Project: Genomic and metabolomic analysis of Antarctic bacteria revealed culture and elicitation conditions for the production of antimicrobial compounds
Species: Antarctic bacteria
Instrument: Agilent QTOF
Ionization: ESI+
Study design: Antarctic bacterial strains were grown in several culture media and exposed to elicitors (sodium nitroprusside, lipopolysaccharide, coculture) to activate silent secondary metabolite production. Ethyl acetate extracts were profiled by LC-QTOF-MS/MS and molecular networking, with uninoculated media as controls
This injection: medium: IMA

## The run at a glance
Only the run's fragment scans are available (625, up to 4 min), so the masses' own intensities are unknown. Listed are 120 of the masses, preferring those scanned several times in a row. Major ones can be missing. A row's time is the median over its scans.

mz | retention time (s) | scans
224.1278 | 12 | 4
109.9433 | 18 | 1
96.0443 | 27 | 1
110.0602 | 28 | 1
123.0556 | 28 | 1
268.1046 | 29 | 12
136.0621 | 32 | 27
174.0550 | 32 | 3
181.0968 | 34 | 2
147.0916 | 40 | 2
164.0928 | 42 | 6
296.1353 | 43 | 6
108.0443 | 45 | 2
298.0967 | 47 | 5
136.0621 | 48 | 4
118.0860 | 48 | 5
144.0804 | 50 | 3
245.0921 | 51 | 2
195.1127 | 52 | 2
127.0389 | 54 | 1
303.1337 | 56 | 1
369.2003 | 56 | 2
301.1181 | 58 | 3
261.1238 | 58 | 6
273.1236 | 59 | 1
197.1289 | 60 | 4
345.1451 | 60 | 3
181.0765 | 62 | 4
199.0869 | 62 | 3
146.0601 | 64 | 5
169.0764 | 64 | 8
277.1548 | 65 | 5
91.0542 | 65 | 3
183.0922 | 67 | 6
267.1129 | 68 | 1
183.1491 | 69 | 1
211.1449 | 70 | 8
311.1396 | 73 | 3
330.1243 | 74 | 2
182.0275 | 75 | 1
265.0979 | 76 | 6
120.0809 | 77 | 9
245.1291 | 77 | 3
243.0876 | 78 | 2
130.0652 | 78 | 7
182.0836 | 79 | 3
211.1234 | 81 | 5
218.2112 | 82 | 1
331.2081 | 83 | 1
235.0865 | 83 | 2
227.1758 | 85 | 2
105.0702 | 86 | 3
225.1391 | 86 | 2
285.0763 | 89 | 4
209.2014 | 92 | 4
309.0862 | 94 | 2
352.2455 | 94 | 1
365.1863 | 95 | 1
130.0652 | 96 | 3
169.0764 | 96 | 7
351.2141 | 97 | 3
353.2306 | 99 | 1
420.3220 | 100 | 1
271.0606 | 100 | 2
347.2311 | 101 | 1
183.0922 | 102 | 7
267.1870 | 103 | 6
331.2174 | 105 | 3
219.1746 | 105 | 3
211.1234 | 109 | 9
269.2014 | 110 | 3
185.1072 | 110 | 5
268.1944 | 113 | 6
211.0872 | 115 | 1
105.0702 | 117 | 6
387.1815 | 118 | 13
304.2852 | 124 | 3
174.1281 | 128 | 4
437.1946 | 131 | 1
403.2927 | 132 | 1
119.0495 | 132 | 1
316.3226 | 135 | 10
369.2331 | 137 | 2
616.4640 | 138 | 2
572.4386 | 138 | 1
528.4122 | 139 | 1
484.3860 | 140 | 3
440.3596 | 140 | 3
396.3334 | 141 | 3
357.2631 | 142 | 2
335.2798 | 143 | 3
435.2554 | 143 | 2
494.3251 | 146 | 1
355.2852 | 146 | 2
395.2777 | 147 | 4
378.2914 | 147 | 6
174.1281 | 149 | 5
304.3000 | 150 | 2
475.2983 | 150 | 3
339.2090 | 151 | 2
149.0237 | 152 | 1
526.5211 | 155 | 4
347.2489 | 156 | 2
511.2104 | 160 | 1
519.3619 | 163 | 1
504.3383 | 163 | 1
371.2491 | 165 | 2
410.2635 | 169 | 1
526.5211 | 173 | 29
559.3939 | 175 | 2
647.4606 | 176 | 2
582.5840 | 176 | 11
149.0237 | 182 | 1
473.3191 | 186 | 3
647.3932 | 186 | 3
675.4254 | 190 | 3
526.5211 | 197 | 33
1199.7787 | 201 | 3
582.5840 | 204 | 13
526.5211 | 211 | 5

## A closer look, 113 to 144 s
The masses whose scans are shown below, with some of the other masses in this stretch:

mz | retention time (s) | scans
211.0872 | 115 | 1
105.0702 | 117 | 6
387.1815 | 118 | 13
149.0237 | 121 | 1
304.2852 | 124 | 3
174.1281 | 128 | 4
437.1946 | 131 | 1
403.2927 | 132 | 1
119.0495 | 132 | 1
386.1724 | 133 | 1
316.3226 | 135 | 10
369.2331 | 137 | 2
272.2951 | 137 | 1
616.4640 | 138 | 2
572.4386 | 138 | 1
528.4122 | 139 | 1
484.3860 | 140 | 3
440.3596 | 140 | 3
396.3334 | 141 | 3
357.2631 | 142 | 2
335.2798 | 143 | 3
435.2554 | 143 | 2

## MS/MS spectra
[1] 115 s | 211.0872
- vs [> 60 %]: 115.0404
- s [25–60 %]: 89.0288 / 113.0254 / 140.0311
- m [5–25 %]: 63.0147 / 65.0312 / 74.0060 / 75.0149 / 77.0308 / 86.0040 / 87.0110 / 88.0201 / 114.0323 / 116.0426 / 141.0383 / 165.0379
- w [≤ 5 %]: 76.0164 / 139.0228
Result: C13H11N2O+; most likely C13H10N2O as [M+H]+. No structure assigned. This scan alone may not settle the call.

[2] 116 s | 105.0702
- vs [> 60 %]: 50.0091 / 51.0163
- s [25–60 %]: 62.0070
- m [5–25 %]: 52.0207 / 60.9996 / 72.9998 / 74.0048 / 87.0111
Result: The ion is C8H9+. Some main peaks are unassigned, so the spectrum may be mixed.

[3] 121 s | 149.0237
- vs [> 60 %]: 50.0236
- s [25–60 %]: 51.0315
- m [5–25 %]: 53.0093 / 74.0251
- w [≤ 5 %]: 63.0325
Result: Ion formula probably C8H5O3+. Some main peaks are unassigned, so the spectrum may be mixed.

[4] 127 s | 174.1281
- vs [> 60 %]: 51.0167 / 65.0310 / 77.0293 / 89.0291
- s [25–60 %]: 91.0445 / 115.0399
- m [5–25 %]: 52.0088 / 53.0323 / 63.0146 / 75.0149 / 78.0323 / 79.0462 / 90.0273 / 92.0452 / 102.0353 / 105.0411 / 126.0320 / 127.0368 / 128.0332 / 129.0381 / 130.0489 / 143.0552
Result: Ion formula probably C12H16N+. Some main peaks are unassigned, so the spectrum may be mixed.

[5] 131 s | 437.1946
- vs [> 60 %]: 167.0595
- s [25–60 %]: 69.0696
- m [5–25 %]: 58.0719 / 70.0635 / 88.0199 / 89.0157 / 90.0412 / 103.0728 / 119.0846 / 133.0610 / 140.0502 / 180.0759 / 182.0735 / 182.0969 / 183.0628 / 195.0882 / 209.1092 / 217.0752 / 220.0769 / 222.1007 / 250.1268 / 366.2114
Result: Low-mass fragments fit 70.0635 C4H8N+, 69.0696 C5H9+. Often a marker: 70.0635 (proline immonium); isomers are possible.

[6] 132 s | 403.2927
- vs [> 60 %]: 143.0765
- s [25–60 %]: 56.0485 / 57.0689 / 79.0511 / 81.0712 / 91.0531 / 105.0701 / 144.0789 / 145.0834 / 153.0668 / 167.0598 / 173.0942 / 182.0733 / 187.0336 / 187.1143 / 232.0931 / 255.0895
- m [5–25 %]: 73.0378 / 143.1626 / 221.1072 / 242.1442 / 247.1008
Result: Low-mass fragments fit 105.0701 C8H9+, 81.0712 C6H9+, 73.0378 C2H5N2O+, 57.0689 C4H9+, 56.0485 C3H6N+.

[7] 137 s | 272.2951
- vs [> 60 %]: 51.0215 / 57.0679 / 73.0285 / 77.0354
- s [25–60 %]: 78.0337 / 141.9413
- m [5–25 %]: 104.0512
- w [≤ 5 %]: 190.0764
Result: Ion formula probably C17H38NO+. This scan alone may not settle the call. Some main peaks are unassigned, so the spectrum may be mixed.

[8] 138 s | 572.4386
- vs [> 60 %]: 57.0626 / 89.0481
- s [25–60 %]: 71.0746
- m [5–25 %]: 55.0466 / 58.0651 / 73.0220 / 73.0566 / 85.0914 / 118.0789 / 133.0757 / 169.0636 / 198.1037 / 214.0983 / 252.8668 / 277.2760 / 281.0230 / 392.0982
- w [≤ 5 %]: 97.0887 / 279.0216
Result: The ion is C28H62NO10+. This scan alone may not settle the call. Some main peaks are unassigned, so the spectrum may be mixed.

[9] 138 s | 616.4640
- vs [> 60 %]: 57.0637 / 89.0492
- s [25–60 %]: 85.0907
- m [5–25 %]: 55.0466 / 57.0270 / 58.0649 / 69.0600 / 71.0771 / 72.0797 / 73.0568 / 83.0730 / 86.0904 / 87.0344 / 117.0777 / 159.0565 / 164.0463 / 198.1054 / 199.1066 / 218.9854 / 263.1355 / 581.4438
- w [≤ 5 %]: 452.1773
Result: Ion formula probably C30H66NO11+. This scan alone may not settle the call. Some main peaks are unassigned, so the spectrum may be mixed.

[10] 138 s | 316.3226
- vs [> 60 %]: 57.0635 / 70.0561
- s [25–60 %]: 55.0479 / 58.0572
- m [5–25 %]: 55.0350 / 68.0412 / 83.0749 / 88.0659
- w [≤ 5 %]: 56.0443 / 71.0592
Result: Ion formula probably C19H42NO2+. This scan alone may not settle the call. Some main peaks are unassigned, so the spectrum may be mixed.

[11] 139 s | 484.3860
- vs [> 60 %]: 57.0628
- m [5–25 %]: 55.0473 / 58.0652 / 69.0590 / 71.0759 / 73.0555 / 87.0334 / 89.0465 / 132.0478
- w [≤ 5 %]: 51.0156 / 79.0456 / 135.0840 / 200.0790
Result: Ion formula probably C24H54NO8+. This scan alone may not settle the call. Some main peaks are unassigned, so the spectrum may be mixed.

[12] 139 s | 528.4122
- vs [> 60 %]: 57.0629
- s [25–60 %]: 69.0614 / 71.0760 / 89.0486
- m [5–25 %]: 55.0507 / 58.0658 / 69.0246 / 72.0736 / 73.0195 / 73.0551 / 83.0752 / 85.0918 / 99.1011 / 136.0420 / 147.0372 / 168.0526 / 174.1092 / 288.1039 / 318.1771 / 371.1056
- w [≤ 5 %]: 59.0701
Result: Ion formula probably C26H58NO9+. This scan alone may not settle the call. Some main peaks are unassigned, so the spectrum may be mixed.

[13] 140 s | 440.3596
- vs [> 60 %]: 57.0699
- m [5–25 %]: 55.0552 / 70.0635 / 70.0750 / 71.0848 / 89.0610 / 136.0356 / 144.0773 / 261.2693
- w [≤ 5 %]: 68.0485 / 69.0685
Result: C22H50NO7+; most likely C22H46O7 as [M+NH4]+. No structure assigned. Class: Organooxygen compounds.
Assigned peaks:
m/z 55.0552 C4H7+
m/z 57.0699 C4H9+
m/z 69.0685 C5H9+
m/z 71.0848 C5H11+
m/z 89.0610 C4H9O2+
Chance of each structure for C22H46O7 [M+NH4]+:
CCCCCCCCCCOCCOCCOCCOCCOCCOCCO 50%
not listed 50%

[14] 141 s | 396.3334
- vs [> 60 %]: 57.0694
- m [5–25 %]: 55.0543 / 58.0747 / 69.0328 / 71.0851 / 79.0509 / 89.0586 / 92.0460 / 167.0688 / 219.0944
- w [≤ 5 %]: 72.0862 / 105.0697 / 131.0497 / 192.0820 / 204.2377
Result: C20H46NO6+; most likely C20H42O6 as [M+NH4]+. No structure assigned. Class: Organooxygen compounds.
Assigned peaks:
m/z 55.0543 C4H7+
m/z 57.0694 C4H9+
m/z 69.0328 C4H5O+
m/z 71.0851 C5H11+
m/z 89.0586 C4H9O2+
m/z 105.0697 C8H9+
Chance of each structure for C20H42O6 [M+NH4]+:
2-[2-[2-[2-(2-decoxyethoxy)ethoxy]ethoxy]ethoxy]ethanol, CCCCCCCCCCOCCOCCOCCOCCOCCO 10%
not listed 90%

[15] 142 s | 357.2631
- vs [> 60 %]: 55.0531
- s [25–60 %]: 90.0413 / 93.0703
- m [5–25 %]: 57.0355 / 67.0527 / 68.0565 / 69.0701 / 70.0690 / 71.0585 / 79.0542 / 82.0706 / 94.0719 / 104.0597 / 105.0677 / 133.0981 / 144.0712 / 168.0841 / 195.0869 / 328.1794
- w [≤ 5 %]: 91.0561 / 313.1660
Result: Ion formula probably C20H37O5+. Some main peaks are unassigned, so the spectrum may be mixed.

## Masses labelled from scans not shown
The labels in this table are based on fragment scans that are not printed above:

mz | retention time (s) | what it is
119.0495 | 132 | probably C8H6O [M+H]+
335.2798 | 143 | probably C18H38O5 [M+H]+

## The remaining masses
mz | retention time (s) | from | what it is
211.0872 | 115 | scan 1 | probably C13H10N2O [M+H]+
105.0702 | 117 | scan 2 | probably C8H9+ (the spectrum may be mixed)
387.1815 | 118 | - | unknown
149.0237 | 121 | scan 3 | tentatively C8H5O3+ (the spectrum may be mixed)
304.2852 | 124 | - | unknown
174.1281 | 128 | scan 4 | tentatively C12H16N+ (the spectrum may be mixed)
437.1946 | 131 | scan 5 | unknown
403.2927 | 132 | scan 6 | unknown
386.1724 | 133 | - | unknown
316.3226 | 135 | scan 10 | tentatively C19H42NO2+ (the spectrum may be mixed)
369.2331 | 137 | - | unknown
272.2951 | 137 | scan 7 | tentatively C17H38NO+ (the spectrum may be mixed)
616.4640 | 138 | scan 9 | tentatively C30H66NO11+ (the spectrum may be mixed), in a PEG-type series, so probably a contaminant
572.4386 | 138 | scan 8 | probably C28H62NO10+ (the spectrum may be mixed), in a PEG-type series, so probably a contaminant
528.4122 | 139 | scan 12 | tentatively C26H58NO9+ (the spectrum may be mixed), in a PEG-type series, so probably a contaminant
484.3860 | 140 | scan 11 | tentatively C24H54NO8+ (the spectrum may be mixed), in a PEG-type series, so probably a contaminant
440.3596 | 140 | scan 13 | probably C22H46O7 [M+NH4]+, in a PEG-type series, so probably a contaminant
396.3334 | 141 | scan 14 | probably C20H42O6 [M+NH4]+, in a PEG-type series, so probably a contaminant
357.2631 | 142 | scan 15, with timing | tentatively C20H37O5+ (the spectrum may be mixed), though it may just be [M+Na]+ of the molecule that gives 335.2798 (C18H38O5)
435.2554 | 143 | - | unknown